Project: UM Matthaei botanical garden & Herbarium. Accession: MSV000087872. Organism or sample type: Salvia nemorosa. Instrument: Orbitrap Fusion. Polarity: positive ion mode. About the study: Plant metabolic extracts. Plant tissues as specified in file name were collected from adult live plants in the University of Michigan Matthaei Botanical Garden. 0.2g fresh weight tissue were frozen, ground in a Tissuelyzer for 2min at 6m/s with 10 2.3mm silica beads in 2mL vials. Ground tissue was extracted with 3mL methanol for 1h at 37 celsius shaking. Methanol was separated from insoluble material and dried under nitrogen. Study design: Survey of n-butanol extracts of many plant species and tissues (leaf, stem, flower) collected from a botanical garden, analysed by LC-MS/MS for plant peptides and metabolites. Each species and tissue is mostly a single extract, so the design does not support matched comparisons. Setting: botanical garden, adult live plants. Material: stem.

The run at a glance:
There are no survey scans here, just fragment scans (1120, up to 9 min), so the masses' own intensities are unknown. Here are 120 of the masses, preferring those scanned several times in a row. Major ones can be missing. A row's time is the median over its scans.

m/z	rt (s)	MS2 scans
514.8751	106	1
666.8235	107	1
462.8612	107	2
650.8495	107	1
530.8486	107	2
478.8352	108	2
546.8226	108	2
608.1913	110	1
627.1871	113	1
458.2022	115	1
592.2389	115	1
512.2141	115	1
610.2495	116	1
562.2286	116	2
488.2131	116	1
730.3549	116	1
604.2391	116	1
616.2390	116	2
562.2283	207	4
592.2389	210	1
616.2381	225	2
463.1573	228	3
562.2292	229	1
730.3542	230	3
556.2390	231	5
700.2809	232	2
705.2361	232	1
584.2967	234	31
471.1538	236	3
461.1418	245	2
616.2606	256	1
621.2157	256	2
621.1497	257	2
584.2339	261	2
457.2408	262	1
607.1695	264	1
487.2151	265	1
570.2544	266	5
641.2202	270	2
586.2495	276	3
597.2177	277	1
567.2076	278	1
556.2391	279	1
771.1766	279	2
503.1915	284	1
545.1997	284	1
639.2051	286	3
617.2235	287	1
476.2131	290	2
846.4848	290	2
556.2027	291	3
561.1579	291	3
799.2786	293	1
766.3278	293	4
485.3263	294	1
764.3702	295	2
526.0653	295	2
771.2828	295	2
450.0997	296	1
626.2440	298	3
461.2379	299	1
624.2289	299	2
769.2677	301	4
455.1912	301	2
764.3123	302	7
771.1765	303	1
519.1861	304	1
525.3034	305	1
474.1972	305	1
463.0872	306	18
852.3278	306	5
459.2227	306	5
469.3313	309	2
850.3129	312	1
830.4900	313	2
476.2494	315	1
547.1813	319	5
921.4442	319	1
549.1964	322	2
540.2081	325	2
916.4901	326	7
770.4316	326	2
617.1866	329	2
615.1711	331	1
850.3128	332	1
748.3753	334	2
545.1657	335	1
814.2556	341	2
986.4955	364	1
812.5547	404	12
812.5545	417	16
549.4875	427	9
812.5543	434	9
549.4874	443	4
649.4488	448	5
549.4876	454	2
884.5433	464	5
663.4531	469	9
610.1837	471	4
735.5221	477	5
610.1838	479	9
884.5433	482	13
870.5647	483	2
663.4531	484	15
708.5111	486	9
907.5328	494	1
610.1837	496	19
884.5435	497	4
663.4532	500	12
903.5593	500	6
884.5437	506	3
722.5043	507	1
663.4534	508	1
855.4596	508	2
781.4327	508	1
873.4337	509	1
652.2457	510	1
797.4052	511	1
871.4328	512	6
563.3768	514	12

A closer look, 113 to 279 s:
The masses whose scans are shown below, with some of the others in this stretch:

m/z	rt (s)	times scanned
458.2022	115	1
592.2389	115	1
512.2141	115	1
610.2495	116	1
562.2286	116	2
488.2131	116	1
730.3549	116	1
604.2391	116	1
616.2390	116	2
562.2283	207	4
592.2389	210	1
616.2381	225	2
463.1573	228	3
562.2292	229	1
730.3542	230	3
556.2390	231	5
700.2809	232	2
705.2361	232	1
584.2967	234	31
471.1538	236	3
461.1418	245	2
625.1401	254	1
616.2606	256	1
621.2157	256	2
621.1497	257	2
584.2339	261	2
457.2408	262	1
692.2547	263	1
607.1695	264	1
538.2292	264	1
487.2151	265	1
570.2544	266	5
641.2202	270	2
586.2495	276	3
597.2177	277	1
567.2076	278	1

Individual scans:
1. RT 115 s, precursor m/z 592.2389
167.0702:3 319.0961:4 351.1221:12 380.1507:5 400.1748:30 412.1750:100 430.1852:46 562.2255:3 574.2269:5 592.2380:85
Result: C29H38NO12+; most likely C29H37NO12 as [M+H]+. No structure assigned.
Peak assignments: 319.0961 = C20H15O4+; 351.1221 = C21H19O5+; 380.1507 = C22H22NO5+; 400.1748 = C22H26NO6+ loss of C7H12O6; 412.1750 = C23H26NO6+ loss of C6H12O6; 430.1852 = C23H28NO7+ loss of C6H10O5; 574.2269 = C29H36NO11+ loss of H2O; 592.2380 = precursor

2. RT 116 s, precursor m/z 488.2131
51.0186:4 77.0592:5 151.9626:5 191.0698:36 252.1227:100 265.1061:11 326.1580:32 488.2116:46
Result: C22H34NO11+; most likely C22H33NO11 as [M+H]+. No structure assigned. A better scan would help confirm this.
Peak assignments: 77.0592 = C3H9O2+; 191.0698 = C11H11O3+; 252.1227 = C13H18NO4+; 265.1061 = C14H17O5+; 488.2116 = precursor

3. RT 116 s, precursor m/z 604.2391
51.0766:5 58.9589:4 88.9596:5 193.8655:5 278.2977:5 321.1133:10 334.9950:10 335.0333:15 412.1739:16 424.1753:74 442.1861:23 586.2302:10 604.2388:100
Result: Best ion formula, uncertain: C30H38NO12+.
Peak assignments: 321.1133 = C20H17O4+; 424.1753 = C24H26NO6+ loss of C6H12O6; 442.1861 = C24H28NO7+ loss of C6H10O5; 586.2302 = C30H36NO11+ loss of H2O; 604.2388 = precursor

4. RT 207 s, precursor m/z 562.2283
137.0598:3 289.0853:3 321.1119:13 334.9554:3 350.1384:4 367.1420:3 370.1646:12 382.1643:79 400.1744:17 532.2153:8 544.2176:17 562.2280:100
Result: C28H36NO11+; most likely C28H35NO11 as [M+H]+. No structure assigned.
Peak assignments: 137.0598 = C8H9O2+; 289.0853 = C19H13O3+; 321.1119 = C20H17O4+; 350.1384 = C21H20NO4+; 370.1646 = C21H24NO5+ loss of C7H12O6; 382.1643 = C22H24NO5+ loss of C6H12O6; 400.1744 = C22H26NO6+ loss of C6H10O5; 544.2176 = C28H34NO10+ loss of H2O; 562.2280 = precursor

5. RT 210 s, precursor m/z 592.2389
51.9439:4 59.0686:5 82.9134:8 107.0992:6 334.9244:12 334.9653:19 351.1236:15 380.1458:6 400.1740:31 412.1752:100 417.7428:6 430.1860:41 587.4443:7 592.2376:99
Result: C29H38NO12+; most likely C29H37NO12 as [M+H]+. No structure assigned.
Peak assignments: 351.1236 = C21H19O5+; 412.1752 = C23H26NO6+ loss of C6H12O6; 430.1860 = C23H28NO7+ loss of C6H10O5; 592.2376 = precursor

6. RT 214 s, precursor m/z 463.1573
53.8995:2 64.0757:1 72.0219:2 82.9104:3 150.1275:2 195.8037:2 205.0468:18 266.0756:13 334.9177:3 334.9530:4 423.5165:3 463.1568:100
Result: Tentatively COc1cc(C(O)C(CO)Oc2c(OC)cc(C(O)C(O)CO)cc2OC)ccc1O (C21H28O10, [M+Na]+). A better scan would help confirm this.
Possible structures for C21H28O10 [M+Na]+ (probability): COc1cc(C(O)C(CO)Oc2c(OC)cc(C(O)C(O)CO)cc2OC)ccc1O: 55%; none of these: 45%
Peak assignments: 205.0468 = C9H10NaO4+; 266.0756 = C11H15NaO6+•; 463.1568 = precursor

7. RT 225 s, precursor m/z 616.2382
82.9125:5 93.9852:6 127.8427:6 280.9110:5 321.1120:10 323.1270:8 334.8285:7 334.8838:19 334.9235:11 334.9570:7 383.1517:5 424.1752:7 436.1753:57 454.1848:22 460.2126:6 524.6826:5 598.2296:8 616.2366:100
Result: Best ion formula, uncertain: C31H38NO12+. A better scan would help confirm this.
Peak assignments: 321.1120 = C20H17O4+; 323.1270 = C20H19O4+; 424.1752 = C24H26NO6+ loss of C7H12O6; 436.1753 = C25H26NO6+ loss of C6H12O6; 454.1848 = C25H28NO7+ loss of C6H10O5; 460.2126 = C28H30NO5+ loss of C3H8O7; 598.2296 = C31H36NO11+ loss of H2O; 616.2366 = precursor

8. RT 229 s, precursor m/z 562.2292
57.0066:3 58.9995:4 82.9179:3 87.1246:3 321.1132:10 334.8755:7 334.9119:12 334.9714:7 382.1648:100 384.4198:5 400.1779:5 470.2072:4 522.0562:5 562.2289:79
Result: C28H36NO11+; most likely C28H35NO11 as [M+H]+. No structure assigned. A better scan would help confirm this.
Peak assignments: 321.1132 = C20H17O4+; 382.1648 = C22H24NO5+ loss of C6H12O6; 400.1779 = C22H26NO6+ loss of C6H10O5; 562.2289 = precursor

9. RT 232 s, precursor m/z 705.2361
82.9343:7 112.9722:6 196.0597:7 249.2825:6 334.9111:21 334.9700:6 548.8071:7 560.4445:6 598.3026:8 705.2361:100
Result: Best ion formula, uncertain: C32H42NaO16+. A better scan would help confirm this.

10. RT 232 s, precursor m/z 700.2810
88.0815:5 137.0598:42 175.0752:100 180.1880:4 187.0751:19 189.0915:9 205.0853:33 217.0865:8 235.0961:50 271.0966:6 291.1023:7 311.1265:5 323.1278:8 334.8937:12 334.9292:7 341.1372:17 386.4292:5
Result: Level 2: Pinoresinol diglucoside | C32H42O16 | [M+NH4]+ | COc1cc(C2OCC3C(c4ccc(OC5OC(CO)C(O)C(O)C5O)c(OC)c4)OCC23)ccc1OC1OC(CO)C(O)C(O)C1O A positional isomer or stereoisomer could give the same spectrum.
Peak assignments: 137.0598 = C8H9O2+; 175.0752 = C11H11O2+; 187.0751 = C12H11O2+; 189.0915 = C12H13O2+; 205.0853 = C12H13O3+; 217.0865 = C13H13O3+; 235.0961 = C13H15O4+; 271.0966 = C16H15O4+; 291.1023 = C19H15O3+; 311.1265 = C19H19O4+; 323.1278 = C20H19O4+; 341.1372 = C20H21O5+

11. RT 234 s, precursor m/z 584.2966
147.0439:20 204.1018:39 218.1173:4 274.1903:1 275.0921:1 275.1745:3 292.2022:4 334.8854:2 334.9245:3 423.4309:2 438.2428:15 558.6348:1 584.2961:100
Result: C31H42N3O8+; most likely C31H41N3O8 as [M+H]+. No structure assigned. Class: Organooxygen compounds.
Peak assignments: 147.0439 = C9H7O2+; 204.1018 = C12H14NO2+; 218.1173 = C13H16NO2+; 275.1745 = C16H23N2O2+; 292.2022 = C16H26N3O2+; 438.2428 = C30H32NO2+; 584.2961 = precursor

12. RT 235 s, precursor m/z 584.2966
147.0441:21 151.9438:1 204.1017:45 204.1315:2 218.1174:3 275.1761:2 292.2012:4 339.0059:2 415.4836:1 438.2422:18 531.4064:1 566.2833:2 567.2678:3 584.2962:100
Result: C31H42N3O8+; most likely C31H41N3O8 as [M+H]+. No structure assigned. Class: Organooxygen compounds.
Peak assignments: 147.0441 = C9H7O2+; 204.1017 = C12H14NO2+; 218.1174 = C13H16NO2+; 275.1761 = C16H23N2O2+; 292.2012 = C16H26N3O2+; 438.2422 = C30H32NO2+; 567.2678 = C31H39N2O8+ loss of NH3; 584.2962 = precursor

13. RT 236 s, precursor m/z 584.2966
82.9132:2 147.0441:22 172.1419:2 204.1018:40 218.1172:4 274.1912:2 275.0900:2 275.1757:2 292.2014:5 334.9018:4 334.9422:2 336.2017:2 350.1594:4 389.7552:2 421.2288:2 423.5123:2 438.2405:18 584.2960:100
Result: C31H42N3O8+; most likely C31H41N3O8 as [M+H]+. No structure assigned.
Peak assignments: 147.0441 = C9H7O2+; 204.1018 = C12H14NO2+; 218.1172 = C13H16NO2+; 274.1912 = C16H24N3O+; 275.1757 = C16H23N2O2+; 292.2014 = C16H26N3O2+; 350.1594 = C18H24NO6+; 421.2288 = C29H29N2O+; 584.2960 = precursor

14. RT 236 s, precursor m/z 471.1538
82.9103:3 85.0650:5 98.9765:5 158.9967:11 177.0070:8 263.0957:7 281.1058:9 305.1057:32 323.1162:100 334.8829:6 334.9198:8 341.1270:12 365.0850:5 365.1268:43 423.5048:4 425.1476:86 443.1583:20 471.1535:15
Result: Losses from the precursor: CO to 443.1583, CH2O2 to 425.1476. Candidate ion formulas, none certain: C19H27N4O8S+, score 0.10. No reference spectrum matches.

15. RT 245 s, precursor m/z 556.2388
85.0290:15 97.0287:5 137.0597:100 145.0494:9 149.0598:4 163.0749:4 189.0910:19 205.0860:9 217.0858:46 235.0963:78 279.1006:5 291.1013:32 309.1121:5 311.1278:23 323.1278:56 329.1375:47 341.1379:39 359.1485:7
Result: [M+NH4]+ of C26H34O12; a weak lead is COc1cc(C2OCC(C(O)c3ccc(OC4OC(CO)C(O)C(O)C4O)c(OC)c3)C2CO)ccc1O or something close to it.
Peak assignments: 85.0290 = C4H5O2+; 97.0287 = C5H5O2+; 137.0597 = C8H9O2+; 145.0494 = C6H9O4+; 149.0598 = C9H9O2+; 163.0749 = C10H11O2+; 189.0910 = C12H13O2+; 205.0860 = C12H13O3+; 217.0858 = C13H13O3+; 235.0963 = C13H15O4+; 279.1006 = C18H15O3+; 291.1013 = C19H15O3+; 329.1375 = C19H21O5+; 359.1485 = C20H23O6+ loss of C6H15NO6

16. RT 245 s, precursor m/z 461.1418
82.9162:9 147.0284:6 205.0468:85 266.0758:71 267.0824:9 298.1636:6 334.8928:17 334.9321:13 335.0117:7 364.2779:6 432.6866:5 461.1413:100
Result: C21H26NaO10+; most likely C21H26O10 as [M+Na]+. No structure assigned. A better scan would help confirm this.
Peak assignments: 147.0284 = C5H7O5+; 205.0468 = C9H10NaO4+; 266.0758 = C11H15NaO6+•; 461.1413 = precursor

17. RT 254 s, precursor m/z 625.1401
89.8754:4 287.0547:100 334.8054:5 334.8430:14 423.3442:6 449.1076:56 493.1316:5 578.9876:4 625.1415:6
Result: C27H29O17+; most likely C27H28O17 as [M+H]+. No structure assigned.
Possible structures for C27H28O17 [M+H]+ (probability): O=C(O)C1OC(OC2C(Oc3cc(O)c4c(=O)cc(-c5ccc(O)c(O)c5)oc4c3)OC(CO)C(O)C2O)C(O)C(O)C1O: 8%; O=C(O)C1OC(OCC2OC(Oc3cc(O)c4c(=O)cc(-c5ccc(O)c(O)c5)oc4c3)C(O)C(O)C2O)C(O)C(O)C1O: 6%; Kaempferol 3-glucuronide-7-glucoside, O=C(O)C1OC(Oc2c(-c3ccc(O)cc3)oc3cc(OC4OC(CO)C(O)C(O)C4O)cc(O)c3c2=O)C(O)C(O)C1O: 3%; none of these: 83%
Peak assignments: 287.0547 = C15H11O6+; 449.1076 = C21H21O11+ loss of C6H8O6; 625.1415 = precursor

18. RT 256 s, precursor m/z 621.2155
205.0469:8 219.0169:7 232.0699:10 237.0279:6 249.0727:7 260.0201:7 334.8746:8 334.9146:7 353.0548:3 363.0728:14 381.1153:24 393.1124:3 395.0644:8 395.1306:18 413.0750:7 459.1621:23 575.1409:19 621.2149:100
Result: C28H38NaO14+; most likely C28H38O14 as [M+Na]+. No structure assigned. A better scan would help confirm this.
Peak assignments: 205.0469 = C9H10NaO4+; 232.0699 = C11H13NaO4+•; 249.0727 = C11H14NaO5+; 363.0728 = C17H15O9+; 381.1153 = C16H22NaO9+; 395.1306 = C17H24NaO9+; 459.1621 = C22H28NaO9+ loss of C6H10O5; 621.2149 = precursor

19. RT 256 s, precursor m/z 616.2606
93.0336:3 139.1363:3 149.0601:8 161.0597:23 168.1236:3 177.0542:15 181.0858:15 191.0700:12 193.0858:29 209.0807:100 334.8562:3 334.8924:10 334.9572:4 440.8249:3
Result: Elutes with scan 18, and the two masses fit one molecule, C28H38O14, as [M+Na]+ there and [M+NH4]+ here. [M+NH4]+ of C28H38O14; a weak lead is COc1cc(C=CCO)cc(OC)c1OC(CO)C(O)c1cc(OC)c(OC2OC(CO)C(O)C(O)C2O)c(OC)c1 or something close to it. Class: Lignan glycosides.
Possible structures for C28H38O14 [M+NH4]+ (probability): COc1cc(C=CCO)cc(OC)c1OC(CO)C(O)c1cc(OC)c(OC2OC(CO)C(O)C(O)C2O)c(OC)c1: 11%; COc1cc(C(O)C(COC2OC(CO)C(O)C(O)C2O)Oc2c(OC)cc(C=CCO)cc2OC)cc(OC)c1O: 9%; COc1cc(C(O)C(CO)Oc2c(OC)cc(C=CCOC3OC(CO)C(O)C(O)C3O)cc2OC)cc(OC)c1O: 4%; COc1cc(C(O)C(COC2C(O)OC(CO)C(O)C2O)Oc2c(OC)cc(C=CCO)cc2OC)cc(OC)c1O: 3%; none of these: 73%
Peak assignments: 149.0601 = C9H9O2+; 161.0597 = C10H9O2+; 177.0542 = C10H9O3+; 181.0858 = C10H13O3+; 191.0700 = C11H11O3+; 193.0858 = C11H13O3+; 209.0807 = C11H13O4+

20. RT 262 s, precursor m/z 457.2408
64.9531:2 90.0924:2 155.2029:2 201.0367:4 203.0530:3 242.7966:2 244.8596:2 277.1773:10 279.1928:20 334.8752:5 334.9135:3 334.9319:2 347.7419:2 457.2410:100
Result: C21H38NaO9+; most likely C21H38O9 as [M+Na]+. No structure assigned. A better scan would help confirm this.
Peak assignments: 201.0367 = C6H10NaO6+; 203.0530 = C6H12NaO6+; 277.1773 = C15H26NaO3+ loss of C6H12O6; 279.1928 = C15H28NaO3+ loss of C6H10O6; 457.2410 = precursor

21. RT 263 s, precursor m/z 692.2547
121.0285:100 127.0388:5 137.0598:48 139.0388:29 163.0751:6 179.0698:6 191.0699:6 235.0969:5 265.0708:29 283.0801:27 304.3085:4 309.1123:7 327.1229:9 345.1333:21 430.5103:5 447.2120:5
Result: Best ion formula, uncertain: C33H42NO15+.
Peak assignments: 121.0285 = C7H5O2+; 127.0388 = C6H7O3+; 137.0598 = C8H9O2+; 139.0388 = C7H7O3+; 163.0751 = C10H11O2+; 179.0698 = C10H11O3+; 191.0699 = C11H11O3+; 235.0969 = C13H15O4+; 265.0708 = C13H13O6+; 283.0801 = C13H15O7+; 309.1123 = C19H17O4+; 327.1229 = C19H19O5+; 345.1333 = C19H21O6+

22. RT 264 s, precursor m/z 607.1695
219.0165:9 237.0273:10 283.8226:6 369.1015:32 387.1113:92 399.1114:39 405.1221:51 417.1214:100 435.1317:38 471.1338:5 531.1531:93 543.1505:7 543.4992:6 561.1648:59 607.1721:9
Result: Best ion formula, uncertain: C28H31O15+. A better scan would help confirm this.

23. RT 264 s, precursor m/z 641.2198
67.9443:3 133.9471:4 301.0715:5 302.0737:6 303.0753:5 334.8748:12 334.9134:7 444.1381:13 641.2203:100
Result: The ion is C31H38NaO13+. A better scan would help confirm this.

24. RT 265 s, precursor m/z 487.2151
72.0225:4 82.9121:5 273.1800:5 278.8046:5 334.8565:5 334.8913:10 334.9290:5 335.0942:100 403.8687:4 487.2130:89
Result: Best ion formula, uncertain: C21H36NaO11+.
Peak assignments: 335.0942 = C11H20NaO10+ loss of C10H16O; 487.2130 = precursor

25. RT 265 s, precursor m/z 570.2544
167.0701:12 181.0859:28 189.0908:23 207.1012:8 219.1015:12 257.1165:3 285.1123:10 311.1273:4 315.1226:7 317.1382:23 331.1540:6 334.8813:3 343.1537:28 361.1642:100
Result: [M+NH4]+ of C27H36O12; a weak lead is COc1cc(C2Oc3c(OC)cc(CCCO)cc3C2COC2OC(CO)C(O)C(O)C2O)cc(OC)c1O or something close to it.
Peak assignments: 167.0701 = C9H11O3+; 181.0859 = C10H13O3+; 189.0908 = C12H13O2+; 207.1012 = C12H15O3+; 219.1015 = C13H15O3+; 285.1123 = C17H17O4+; 311.1273 = C19H19O4+; 315.1226 = C18H19O5+; 317.1382 = C18H21O5+; 331.1540 = C19H23O5+; 343.1537 = C20H23O5+; 361.1642 = C20H25O6+

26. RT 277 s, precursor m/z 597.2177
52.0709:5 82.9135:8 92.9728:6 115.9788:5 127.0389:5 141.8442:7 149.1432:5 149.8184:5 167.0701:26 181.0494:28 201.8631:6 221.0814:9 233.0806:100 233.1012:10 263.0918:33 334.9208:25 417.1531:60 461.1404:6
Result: [M+H]+ of C28H36O14; a weak lead is COc1cc(C(=O)C2COC(c3cc(OC)c(OC4OC(CO)C(O)C(O)C4O)c(OC)c3)C2CO)cc(OC)c1O or something close to it.
Peak assignments: 127.0389 = C6H7O3+; 167.0701 = C9H11O3+; 181.0494 = C9H9O4+; 221.0814 = C12H13O4+; 233.0806 = C13H13O4+; 233.1012 = C10H17O6+; 263.0918 = C14H15O5+; 417.1531 = C22H25O8+ loss of C6H12O6

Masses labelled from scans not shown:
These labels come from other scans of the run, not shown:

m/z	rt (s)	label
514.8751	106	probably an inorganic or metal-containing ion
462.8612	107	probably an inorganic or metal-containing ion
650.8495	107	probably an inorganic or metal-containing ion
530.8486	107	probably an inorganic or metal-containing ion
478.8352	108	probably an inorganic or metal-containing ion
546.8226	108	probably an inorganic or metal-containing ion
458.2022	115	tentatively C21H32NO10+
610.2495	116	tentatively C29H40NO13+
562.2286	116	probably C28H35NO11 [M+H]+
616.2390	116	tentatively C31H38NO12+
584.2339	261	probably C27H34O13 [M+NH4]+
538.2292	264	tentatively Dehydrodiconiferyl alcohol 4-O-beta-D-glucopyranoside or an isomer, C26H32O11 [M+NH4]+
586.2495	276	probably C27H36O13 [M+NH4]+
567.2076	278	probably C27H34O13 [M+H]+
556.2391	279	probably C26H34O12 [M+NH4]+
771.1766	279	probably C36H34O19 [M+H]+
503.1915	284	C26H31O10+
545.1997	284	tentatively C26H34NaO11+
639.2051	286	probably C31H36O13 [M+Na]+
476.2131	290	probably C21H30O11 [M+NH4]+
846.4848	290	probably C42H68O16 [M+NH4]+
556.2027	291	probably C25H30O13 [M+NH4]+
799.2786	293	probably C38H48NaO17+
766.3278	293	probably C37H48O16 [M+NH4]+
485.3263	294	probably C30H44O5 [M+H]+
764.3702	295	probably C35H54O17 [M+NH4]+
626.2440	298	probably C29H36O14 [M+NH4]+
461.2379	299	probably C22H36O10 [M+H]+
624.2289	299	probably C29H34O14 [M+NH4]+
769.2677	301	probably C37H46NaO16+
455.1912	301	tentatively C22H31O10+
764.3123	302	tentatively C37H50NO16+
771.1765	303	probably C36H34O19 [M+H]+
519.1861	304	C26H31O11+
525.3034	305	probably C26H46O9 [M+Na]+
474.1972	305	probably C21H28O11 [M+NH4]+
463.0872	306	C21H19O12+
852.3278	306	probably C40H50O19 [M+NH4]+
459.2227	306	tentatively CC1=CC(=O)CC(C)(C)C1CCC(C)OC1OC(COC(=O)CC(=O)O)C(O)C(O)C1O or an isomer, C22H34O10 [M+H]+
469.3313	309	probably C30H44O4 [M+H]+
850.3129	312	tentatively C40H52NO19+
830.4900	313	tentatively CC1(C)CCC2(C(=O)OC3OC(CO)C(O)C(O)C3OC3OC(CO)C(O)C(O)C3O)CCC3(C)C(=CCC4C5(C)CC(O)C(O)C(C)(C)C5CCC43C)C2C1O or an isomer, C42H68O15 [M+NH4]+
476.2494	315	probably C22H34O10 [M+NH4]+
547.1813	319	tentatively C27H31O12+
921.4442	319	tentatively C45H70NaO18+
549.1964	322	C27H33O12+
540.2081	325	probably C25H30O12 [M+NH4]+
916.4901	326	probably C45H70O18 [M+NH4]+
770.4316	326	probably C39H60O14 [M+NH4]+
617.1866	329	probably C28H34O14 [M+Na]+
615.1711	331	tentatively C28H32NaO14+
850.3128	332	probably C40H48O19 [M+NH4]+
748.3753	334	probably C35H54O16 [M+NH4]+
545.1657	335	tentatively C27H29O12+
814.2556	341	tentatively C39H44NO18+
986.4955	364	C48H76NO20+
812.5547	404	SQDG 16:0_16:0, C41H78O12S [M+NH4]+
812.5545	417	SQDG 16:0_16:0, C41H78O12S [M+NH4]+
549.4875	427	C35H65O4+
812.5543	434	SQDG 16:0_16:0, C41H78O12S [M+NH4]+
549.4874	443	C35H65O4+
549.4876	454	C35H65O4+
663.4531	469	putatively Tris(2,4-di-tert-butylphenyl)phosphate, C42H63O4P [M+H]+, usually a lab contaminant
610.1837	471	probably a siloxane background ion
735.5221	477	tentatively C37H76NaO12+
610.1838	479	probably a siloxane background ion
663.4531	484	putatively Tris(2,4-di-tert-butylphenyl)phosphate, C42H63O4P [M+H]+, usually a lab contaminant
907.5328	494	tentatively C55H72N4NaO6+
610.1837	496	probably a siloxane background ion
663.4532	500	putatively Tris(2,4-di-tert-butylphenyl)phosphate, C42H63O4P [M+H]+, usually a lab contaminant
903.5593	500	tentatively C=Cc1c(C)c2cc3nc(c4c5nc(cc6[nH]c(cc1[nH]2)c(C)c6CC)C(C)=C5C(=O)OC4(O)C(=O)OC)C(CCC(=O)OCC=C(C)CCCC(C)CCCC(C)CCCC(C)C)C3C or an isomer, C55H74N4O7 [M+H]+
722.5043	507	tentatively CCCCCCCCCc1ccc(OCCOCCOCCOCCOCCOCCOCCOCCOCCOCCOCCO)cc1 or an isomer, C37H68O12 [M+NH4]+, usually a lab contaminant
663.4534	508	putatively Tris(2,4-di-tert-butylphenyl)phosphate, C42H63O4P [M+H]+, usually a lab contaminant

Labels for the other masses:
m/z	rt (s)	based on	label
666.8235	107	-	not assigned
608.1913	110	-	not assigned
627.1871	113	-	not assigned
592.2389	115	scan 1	probably C29H37NO12 [M+H]+
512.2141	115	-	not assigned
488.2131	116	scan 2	probably C22H33NO11 [M+H]+
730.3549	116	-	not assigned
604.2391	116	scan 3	tentatively C30H38NO12+
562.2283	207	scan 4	probably C28H35NO11 [M+H]+
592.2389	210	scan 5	probably C29H37NO12 [M+H]+
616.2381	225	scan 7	tentatively C31H38NO12+
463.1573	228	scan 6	tentatively COc1cc(C(O)C(CO)Oc2c(OC)cc(C(O)C(O)CO)cc2OC)ccc1O, C21H28O10 [M+Na]+
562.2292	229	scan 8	probably C28H35NO11 [M+H]+
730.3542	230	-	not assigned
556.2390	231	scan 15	tentatively COc1cc(C2OCC(C(O)c3ccc(OC4OC(CO)C(O)C(O)C4O)c(OC)c3)C2CO)ccc1O or an isomer, C26H34O12 [M+NH4]+
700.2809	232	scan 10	putatively Pinoresinol diglucoside or an isomer, C32H42O16 [M+NH4]+
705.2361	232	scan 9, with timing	probably [M+Na]+ of the molecule that gives 700.2809 (putatively Pinoresinol diglucoside or an isomer)
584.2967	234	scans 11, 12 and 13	probably C31H41N3O8 [M+H]+
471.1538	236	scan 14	not assigned
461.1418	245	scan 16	probably C21H26O10 [M+Na]+
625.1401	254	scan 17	probably C27H28O17 [M+H]+
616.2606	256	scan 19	tentatively COc1cc(C=CCO)cc(OC)c1OC(CO)C(O)c1cc(OC)c(OC2OC(CO)C(O)C(O)C2O)c(OC)c1 or an isomer, C28H38O14 [M+NH4]+
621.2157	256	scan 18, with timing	probably [M+Na]+ of the molecule that gives 616.2606 (C28H38O14)
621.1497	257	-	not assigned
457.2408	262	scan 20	probably C21H38O9 [M+Na]+
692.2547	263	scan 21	tentatively C33H42NO15+
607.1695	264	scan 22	tentatively C28H31O15+
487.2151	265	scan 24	tentatively C21H36NaO11+
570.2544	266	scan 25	tentatively COc1cc(C2Oc3c(OC)cc(CCCO)cc3C2COC2OC(CO)C(O)C(O)C2O)cc(OC)c1O or an isomer, C27H36O12 [M+NH4]+
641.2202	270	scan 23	probably C31H38NaO13+
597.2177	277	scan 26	tentatively COc1cc(C(=O)C2COC(c3cc(OC)c(OC4OC(CO)C(O)C(O)C4O)c(OC)c3)C2CO)cc(OC)c1O or an isomer, C28H36O14 [M+H]+
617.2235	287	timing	probably [M+H]+ of the molecule that gives 639.2051 (C31H36O13)
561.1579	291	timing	probably [M+Na]+ of the molecule that gives 556.2027 (C25H30O13)
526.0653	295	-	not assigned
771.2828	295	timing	probably [M+Na]+ of the molecule that gives 766.3278 (C37H48O16)
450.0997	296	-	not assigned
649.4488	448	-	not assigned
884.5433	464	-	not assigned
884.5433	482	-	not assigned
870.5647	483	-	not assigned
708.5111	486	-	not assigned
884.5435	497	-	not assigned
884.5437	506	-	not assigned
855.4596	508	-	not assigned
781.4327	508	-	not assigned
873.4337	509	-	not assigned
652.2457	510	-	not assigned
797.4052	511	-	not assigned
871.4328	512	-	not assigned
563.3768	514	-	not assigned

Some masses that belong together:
- At 232 s, 2 masses probably come from one molecule, putatively Pinoresinol diglucoside or an isomer (C32H42O16): 700.2809 [M+NH4]+ and 705.2361 [M+Na]+.
- At 256 s, 2 masses probably come from one molecule, tentatively COc1cc(C=CCO)cc(OC)c1OC(CO)C(O)c1cc(OC)c(OC2OC(CO)C(O)C(O)C2O)c(OC)c1 or an isomer (C28H38O14): 616.2606 [M+NH4]+ and 621.2157 [M+Na]+.
- At 286 s, 2 masses probably come from one molecule, C31H36O13: 639.2051 [M+Na]+ and 617.2235 [M+H]+.
- At 291 s, 2 masses probably come from one molecule, C25H30O13: 556.2027 [M+NH4]+ and 561.1579 [M+Na]+.
- At 293 s, 2 masses probably come from one molecule, C37H48O16: 766.3278 [M+NH4]+ and 771.2828 [M+Na]+.